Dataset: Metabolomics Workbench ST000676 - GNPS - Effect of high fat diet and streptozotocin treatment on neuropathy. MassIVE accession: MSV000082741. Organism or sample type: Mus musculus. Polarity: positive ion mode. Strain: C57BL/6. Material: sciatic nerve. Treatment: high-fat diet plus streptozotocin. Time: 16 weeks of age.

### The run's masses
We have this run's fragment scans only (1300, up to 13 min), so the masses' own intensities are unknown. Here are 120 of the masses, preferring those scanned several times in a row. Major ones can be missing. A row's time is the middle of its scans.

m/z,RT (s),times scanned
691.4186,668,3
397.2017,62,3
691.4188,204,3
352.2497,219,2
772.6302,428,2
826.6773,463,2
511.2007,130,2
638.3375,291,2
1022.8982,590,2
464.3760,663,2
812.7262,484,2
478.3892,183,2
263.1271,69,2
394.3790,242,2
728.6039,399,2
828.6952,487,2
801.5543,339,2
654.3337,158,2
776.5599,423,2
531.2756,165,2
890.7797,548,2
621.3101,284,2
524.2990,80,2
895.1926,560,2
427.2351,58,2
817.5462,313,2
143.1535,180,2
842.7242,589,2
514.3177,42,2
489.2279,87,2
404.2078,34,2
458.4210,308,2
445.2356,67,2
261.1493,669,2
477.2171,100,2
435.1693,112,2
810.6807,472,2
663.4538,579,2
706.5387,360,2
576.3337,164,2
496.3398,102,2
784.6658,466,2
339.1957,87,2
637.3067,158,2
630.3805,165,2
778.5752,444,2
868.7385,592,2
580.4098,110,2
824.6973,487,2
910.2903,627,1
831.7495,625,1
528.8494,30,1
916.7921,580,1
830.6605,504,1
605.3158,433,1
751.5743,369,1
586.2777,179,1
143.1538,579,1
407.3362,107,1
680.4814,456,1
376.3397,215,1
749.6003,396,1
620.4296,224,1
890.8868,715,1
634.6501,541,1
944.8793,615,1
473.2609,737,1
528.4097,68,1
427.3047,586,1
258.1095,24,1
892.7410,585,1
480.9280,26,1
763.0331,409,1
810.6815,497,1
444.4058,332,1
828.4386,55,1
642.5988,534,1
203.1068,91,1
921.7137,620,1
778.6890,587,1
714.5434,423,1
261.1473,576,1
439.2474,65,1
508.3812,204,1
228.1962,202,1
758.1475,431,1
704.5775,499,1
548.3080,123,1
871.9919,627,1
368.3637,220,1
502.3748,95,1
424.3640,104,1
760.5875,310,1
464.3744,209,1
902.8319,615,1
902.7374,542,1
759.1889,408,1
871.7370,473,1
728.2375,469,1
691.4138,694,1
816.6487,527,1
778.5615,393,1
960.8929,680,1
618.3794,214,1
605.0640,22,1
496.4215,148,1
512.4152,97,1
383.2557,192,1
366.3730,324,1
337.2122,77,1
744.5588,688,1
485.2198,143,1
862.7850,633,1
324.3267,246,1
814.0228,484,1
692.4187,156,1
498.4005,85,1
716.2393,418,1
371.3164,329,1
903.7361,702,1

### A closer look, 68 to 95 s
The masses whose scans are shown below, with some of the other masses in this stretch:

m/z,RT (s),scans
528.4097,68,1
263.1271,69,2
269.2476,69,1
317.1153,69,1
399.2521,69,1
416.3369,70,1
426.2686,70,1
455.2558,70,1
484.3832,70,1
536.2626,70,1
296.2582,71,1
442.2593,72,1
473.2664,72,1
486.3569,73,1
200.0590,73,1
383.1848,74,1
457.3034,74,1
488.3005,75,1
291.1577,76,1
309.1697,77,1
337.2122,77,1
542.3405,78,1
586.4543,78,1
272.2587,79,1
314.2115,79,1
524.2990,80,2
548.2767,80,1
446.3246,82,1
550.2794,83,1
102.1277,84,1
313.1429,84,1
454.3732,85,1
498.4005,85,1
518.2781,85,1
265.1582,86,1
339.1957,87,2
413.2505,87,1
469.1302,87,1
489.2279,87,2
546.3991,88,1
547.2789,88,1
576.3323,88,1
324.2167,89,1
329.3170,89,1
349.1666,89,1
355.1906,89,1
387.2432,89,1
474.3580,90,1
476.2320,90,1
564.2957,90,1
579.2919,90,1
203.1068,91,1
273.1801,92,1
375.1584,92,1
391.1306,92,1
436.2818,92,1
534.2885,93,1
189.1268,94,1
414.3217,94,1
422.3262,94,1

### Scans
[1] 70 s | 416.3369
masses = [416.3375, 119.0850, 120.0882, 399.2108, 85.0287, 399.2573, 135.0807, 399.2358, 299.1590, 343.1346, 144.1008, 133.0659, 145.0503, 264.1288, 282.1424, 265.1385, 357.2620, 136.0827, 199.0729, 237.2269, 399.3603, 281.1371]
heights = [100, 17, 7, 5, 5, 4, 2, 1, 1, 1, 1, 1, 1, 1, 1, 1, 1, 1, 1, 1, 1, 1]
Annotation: The ion is C23H46NO5+.
Peak assignments:
- m/z 85.0287 C4H5O2+
- m/z 119.0850 C9H11+
- m/z 135.0807 C9H11O+
- m/z 144.1008 C7H14NO2+
- m/z 145.0503 C6H9O4+
- m/z 357.2620 C20H37O5+ (loss of C3H9N)
- m/z 416.3375 precursor

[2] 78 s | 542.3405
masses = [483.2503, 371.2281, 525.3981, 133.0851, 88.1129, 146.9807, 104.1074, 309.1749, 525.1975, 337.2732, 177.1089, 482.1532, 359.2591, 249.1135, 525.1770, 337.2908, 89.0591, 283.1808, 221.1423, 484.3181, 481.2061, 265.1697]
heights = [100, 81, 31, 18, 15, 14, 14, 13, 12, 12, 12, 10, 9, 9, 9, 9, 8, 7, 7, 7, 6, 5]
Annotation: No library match. No confident formula. Low-mass fragments fit 104.1074 C5H14NO+, 89.0591 C4H9O2+, 88.1129 C5H14N+.

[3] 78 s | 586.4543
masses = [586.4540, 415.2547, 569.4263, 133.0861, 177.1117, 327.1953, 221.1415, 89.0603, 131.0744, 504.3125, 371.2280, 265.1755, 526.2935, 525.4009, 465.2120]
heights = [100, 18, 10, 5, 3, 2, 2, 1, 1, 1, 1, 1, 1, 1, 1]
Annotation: Tentatively CCCCCCCCCCCOCCOCCOCCOCCOCCOCCOCCOCCOCCO or a related isomer (C29H60O10, [M+NH4]+).
Peak assignments:
- m/z 89.0603 C4H9O2+
- m/z 133.0861 C6H13O3+
- m/z 177.1117 C8H17O4+
- m/z 221.1415 C13H19NO2+•
- m/z 371.2280 C16H35O9+
- m/z 415.2547 C18H39O10+ (loss of C11H25N)
- m/z 569.4263 C29H61O10+ (loss of NH3)
- m/z 586.4540 precursor
Ranked candidates for C29H60O10 [M+NH4]+:
- CCCCCCCCCCCOCCOCCOCCOCCOCCOCCOCCOCCOCCO: 0.24
- CCCCCCCCCC(C)OCCOCCOCCOCCOCCOCCOCCOCCOCCO (in silico): 0.05
- something else: 0.71

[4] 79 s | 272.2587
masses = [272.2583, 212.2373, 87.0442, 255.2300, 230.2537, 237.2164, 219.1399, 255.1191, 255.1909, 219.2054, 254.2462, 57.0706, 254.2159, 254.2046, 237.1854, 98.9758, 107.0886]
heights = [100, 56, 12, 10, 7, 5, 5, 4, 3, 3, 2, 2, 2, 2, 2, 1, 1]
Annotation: Tentatively N-dodecyl-N-(2-hydroxyethyl)acetamide, CCCCCCCCCCCCN(CCO)C(C)=O or a related isomer (C16H33NO2, [M+H]+). This scan alone may not settle the call.
Peak assignments:
- m/z 87.0442 C4H7O2+ (loss of C12H27N)
- m/z 212.2373 C14H30N+ (loss of C2H4O2)
- m/z 255.2300 C16H31O2+ (loss of NH3)
- m/z 272.2583 precursor

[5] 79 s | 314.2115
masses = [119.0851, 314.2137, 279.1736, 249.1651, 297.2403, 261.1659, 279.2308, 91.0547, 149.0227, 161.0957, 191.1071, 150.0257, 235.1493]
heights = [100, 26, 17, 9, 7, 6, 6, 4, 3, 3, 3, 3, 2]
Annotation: Likely formula C20H24O2 ([M+NH4]+, ion C20H28NO2+).
Peak assignments:
- m/z 119.0851 C9H11+ (loss of C11H17NO2)
- m/z 249.1651 C19H21+
- m/z 279.1736 C20H23O+ (loss of H2O + NH3)
- m/z 314.2137 precursor

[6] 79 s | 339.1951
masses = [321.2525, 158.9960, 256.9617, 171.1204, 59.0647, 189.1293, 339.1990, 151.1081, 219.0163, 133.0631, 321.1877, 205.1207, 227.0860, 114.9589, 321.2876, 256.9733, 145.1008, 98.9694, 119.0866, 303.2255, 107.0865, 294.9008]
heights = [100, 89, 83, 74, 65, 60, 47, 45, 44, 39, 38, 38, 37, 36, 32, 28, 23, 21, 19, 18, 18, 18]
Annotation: Best ion formula, uncertain: C22H27O3+.

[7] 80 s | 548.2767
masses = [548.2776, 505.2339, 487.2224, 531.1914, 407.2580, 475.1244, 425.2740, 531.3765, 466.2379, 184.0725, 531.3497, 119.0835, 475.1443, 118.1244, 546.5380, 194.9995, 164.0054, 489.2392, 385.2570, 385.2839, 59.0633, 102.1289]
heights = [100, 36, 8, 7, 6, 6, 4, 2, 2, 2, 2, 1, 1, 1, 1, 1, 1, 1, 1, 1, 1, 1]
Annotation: Best ion formula, uncertain: C27H44NNaO7P+. Likely class: Glycerophospholipids. This ion alone may not settle the call.
Peak assignments:
- m/z 466.2379 C24H37NO6P+ (loss of C3H7NaO)
- m/z 487.2224 C25H37NaO6P+ (loss of C2H7NO)
- m/z 505.2339 C25H39NaO7P+ (loss of C2H5N)
- m/z 548.2776 precursor

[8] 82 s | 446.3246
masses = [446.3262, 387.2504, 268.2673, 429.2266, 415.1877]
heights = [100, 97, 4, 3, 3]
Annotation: Tentatively the lipid CAR 18:2 (C25H45NO4, [M+Na]+). This scan alone may not settle the call.
Peak assignments:
- m/z 387.2504 C22H36NaO4+ (loss of C3H9N)
- m/z 446.3262 precursor

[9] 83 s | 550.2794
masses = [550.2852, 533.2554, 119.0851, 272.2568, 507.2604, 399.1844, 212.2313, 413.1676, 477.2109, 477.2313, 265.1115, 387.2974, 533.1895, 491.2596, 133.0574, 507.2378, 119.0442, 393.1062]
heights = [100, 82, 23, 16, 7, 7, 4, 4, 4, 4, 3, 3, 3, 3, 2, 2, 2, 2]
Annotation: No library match. No confident formula. Low-mass fragments fit 119.0851 C9H11+.

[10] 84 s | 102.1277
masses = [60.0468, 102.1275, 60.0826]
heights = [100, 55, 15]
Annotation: Best ion formula, uncertain: C6H16N+.

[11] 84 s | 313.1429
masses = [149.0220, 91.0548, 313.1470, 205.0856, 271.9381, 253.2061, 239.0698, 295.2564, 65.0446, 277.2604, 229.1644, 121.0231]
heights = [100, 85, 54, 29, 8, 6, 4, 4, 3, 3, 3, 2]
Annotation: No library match. Ranked ion formulas (unconfirmed): C19H21O4+, score 0.91. If right, neutral C19H20O4, [M+H]+. If C19H21O4+: assigned product ions: 205.0856 C12H13O3+, 149.0220 C8H5O3+, 91.0548 C7H7+.

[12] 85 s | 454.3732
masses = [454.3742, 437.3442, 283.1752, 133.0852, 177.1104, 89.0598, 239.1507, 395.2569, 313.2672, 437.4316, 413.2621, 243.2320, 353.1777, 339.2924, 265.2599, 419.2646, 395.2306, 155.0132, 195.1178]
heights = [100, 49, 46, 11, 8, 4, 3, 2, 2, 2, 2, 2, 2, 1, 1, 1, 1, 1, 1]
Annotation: Tentatively CCCCCCCCCCCOCCOCCOCCOCCOCCOCCO or a related isomer (C23H48O7, [M+NH4]+). Likely class: Organooxygen compounds.
Peak assignments:
- m/z 89.0598 C4H9O2+
- m/z 133.0852 C6H13O3+
- m/z 283.1752 C12H27O7+ (loss of C11H25N)
- m/z 437.3442 C23H49O7+ (loss of NH3)
- m/z 454.3742 precursor
Ranked candidates for C23H48O7 [M+NH4]+:
- CCCCCCCCCCCOCCOCCOCCOCCOCCOCCO: 0.39
- CCCCCCCCCC(C)OCCOCCOCCOCCOCCOCCO (in silico): 0.03
- something else: 0.58

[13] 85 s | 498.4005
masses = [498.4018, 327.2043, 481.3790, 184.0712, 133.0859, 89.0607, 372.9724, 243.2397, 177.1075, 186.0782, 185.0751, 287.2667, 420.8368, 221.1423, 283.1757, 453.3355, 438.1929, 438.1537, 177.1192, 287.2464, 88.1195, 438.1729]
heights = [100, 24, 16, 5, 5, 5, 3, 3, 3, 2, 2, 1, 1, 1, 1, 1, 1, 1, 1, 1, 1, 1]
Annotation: The ion is C25H56NO8+. This scan alone may not settle the call.

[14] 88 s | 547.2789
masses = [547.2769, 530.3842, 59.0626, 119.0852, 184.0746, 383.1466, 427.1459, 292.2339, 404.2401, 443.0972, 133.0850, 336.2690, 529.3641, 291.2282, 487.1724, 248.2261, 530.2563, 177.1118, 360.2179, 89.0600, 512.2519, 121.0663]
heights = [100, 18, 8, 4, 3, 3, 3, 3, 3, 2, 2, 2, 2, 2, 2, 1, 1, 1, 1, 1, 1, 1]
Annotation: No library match. No confident formula. Low-mass fragments fit 119.0852 C9H11+, 89.0600 C4H9O2+.

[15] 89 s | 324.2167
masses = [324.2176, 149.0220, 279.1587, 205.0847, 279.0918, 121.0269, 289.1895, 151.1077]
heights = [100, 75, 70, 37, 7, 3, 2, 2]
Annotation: Likely formula C18H26O4 ([M+NH4]+, ion C18H30NO4+). Likely class: Benzene and substituted derivatives. This scan alone may not settle the call.
Peak assignments:
- m/z 149.0220 C8H5O3+
- m/z 279.1587 C16H23O4+ (loss of C2H7N)
- m/z 324.2176 precursor
Ranked candidates for C18H26O4 [M+NH4]+:
- 1-O-butyl 4-O-hexyl benzene-1,4-dicarboxylate, CCCCCCOC(=O)c1ccc(C(=O)OCCCC)cc1: 0.09
- 1-O-butyl 2-O-hexyl benzene-1,2-dicarboxylate, CCCCCCOC(=O)c1ccccc1C(=O)OCCCC: 0.05
- 1-O-butyl 3-O-hexyl benzene-1,3-dicarboxylate, CCCCCCOC(=O)c1cccc(C(=O)OCCCC)c1: 0.03
- something else: 0.83

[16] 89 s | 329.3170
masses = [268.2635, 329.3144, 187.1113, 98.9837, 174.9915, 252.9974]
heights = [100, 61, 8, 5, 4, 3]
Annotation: Tentatively N,N-dimethyl-3-(tetradecanoylamino)propan-1-amine oxide, CCCCCCCCCCCCCC(=O)NCCC[N+](C)(C)[O-] or a related isomer (C19H40N2O2, [M+H]+). Likely class: Fatty Acyls.
Peak assignments:
- m/z 268.2635 C17H34NO+ (loss of C2H7NO)
- m/z 329.3144 precursor

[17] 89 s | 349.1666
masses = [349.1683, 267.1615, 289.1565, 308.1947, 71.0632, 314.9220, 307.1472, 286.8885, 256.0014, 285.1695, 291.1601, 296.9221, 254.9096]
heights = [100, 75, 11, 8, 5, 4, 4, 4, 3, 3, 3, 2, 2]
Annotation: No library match. Ranked ion formulas (unconfirmed): C20H21N4O2+, score 0.19.

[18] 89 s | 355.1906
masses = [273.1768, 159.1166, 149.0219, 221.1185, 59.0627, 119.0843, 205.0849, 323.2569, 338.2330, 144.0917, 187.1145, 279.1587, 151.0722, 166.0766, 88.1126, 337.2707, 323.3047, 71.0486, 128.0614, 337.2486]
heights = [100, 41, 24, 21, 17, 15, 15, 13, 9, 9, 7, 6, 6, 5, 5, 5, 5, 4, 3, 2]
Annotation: Best ion formula, uncertain: C22H27O4+. This ion alone may not settle the call.

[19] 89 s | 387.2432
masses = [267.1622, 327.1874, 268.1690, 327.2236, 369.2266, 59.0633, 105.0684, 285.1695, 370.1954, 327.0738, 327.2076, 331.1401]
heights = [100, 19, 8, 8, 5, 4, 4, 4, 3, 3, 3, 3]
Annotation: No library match. Ranked ion formulas (unconfirmed): C18H35N4O3S+, score 0.10.

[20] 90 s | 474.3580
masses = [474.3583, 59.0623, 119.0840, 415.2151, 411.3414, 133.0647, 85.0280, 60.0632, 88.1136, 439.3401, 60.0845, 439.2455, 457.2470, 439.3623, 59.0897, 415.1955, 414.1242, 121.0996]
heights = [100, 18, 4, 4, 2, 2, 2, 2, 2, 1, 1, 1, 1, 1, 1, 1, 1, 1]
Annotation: Best ion formula, uncertain: C29H48NO4+. This scan alone may not settle the call.

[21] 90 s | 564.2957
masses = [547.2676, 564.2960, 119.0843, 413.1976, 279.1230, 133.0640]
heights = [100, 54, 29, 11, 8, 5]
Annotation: Best ion formula, uncertain: C33H42NO7+.
Peak assignments:
- m/z 119.0843 C9H11+
- m/z 133.0640 C9H9O+
- m/z 279.1230 C15H19O5+
- m/z 547.2676 C33H39O7+ (loss of NH3)
- m/z 564.2960 precursor

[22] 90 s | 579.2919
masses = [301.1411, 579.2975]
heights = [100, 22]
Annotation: Best ion formula, uncertain: C32H44NaO8+.

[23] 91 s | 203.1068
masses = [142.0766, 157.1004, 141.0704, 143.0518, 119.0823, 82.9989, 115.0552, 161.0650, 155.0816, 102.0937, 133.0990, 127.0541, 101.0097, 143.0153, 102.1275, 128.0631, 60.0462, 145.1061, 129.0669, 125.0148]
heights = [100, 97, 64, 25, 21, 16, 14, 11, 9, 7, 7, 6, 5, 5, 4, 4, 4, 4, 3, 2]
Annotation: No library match. Ranked ion formulas (unconfirmed): C13H15O2+, score 0.96. If C13H15O2+: assigned ions: 157.1004 C12H13+, 141.0704 C11H9+, 127.0541 C10H7+. Neutral losses: CH2O2 to 157.1004.

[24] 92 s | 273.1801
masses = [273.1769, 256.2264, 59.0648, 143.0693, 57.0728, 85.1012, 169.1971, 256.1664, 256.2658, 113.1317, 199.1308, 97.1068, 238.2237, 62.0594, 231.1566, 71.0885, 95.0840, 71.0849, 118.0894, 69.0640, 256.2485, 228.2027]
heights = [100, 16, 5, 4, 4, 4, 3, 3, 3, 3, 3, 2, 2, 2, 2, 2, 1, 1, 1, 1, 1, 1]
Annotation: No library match. No confident formula. Low-mass fragments fit 113.1317 C8H17+, 85.1012 C6H13+, 71.0849 C5H11+, 62.0594 C2H8NO+.

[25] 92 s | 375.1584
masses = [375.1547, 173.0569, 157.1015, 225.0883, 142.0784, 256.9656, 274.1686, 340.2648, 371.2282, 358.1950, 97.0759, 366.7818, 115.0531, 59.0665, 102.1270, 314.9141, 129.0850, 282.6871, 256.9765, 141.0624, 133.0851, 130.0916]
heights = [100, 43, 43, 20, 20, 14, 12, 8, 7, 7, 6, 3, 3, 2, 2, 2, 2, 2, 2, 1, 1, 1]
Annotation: Likely formula C22H24O4 ([M+Na]+, ion C22H24NaO4+).
Peak assignments:
- m/z 115.0531 C9H7+
- m/z 142.0784 C11H10+•
- m/z 157.1015 C12H13+
- m/z 173.0569 C9H10NaO2+
- m/z 225.0883 C13H14NaO2+ (loss of C9H10O2)
- m/z 375.1547 precursor

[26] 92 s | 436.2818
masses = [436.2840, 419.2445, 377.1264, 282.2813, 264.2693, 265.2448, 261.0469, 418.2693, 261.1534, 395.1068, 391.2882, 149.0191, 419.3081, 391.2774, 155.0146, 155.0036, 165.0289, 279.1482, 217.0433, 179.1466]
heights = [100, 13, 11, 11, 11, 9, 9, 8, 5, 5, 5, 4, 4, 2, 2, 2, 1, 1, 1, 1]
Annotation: The ion is C21H43NO6P+. This scan alone may not settle the call.

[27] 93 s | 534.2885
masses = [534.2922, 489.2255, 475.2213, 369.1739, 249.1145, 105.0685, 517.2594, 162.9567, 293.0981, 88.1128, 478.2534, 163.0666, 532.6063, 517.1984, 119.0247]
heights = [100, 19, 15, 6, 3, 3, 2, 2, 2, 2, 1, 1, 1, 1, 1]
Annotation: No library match. No confident formula. Neutral losses: NH3 to 517.2594. Low-mass fragments fit 88.1128 C5H14N+.

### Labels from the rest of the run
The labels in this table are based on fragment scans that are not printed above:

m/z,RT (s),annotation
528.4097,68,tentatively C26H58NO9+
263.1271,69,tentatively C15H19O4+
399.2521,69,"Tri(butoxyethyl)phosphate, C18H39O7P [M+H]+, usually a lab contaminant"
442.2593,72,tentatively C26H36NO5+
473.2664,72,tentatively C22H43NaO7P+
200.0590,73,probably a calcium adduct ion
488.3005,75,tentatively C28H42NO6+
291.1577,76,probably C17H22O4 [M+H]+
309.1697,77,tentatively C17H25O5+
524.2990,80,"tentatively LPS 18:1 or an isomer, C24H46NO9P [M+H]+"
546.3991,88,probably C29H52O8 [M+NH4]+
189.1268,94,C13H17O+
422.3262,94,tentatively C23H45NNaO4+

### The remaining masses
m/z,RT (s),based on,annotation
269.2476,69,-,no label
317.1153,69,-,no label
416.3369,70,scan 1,C23H46NO5+
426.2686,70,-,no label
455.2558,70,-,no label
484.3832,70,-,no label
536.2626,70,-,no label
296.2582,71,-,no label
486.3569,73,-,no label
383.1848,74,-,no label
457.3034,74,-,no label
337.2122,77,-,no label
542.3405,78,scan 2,no label
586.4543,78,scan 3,"tentatively CCCCCCCCCCCOCCOCCOCCOCCOCCOCCOCCOCCOCCO or an isomer, C29H60O10 [M+NH4]+, usually a lab contaminant"
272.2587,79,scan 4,"tentatively N-dodecyl-N-(2-hydroxyethyl)acetamide or an isomer, C16H33NO2 [M+H]+, usually a lab contaminant"
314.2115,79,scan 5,probably C20H24O2 [M+NH4]+
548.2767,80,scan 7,tentatively C27H44NNaO7P+
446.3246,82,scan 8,"tentatively CAR 18:2, C25H45NO4 [M+Na]+"
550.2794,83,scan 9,no label
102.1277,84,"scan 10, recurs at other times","tentatively C6H16N+ (perhaps background, or a peak's tail)"
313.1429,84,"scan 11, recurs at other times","no label (perhaps background, or a peak's tail)"
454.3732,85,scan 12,"tentatively CCCCCCCCCCCOCCOCCOCCOCCOCCOCCO or an isomer, C23H48O7 [M+NH4]+, usually a lab contaminant"
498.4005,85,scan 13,probably C25H56NO8+
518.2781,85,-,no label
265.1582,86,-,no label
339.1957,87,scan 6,tentatively C22H27O3+
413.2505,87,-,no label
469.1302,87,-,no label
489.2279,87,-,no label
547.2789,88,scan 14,no label
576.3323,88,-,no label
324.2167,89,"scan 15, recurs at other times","probably C18H26O4 [M+NH4]+ (perhaps background, or a peak's tail)"
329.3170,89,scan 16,"tentatively N,N-dimethyl-3-(tetradecanoylamino)propan-1-amine oxide or an isomer, C19H40N2O2 [M+H]+, usually a lab contaminant"
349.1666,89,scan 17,no label
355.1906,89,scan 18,tentatively C22H27O4+
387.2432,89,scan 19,no label
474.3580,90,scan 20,tentatively C29H48NO4+
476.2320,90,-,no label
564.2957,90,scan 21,tentatively C33H42NO7+
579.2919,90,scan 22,tentatively C32H44NaO8+
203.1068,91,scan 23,no label
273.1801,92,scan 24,no label
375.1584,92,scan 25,probably C22H24O4 [M+Na]+
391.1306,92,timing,probably [M+K]+ of the molecule that gives 375.1584 (C22H24O4)
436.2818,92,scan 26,probably C21H43NO6P+
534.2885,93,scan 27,no label
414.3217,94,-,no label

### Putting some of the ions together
- At 92 s, 2 masses probably come from one molecule, C22H24O4: 375.1584 [M+Na]+ and 391.1306 [M+K]+.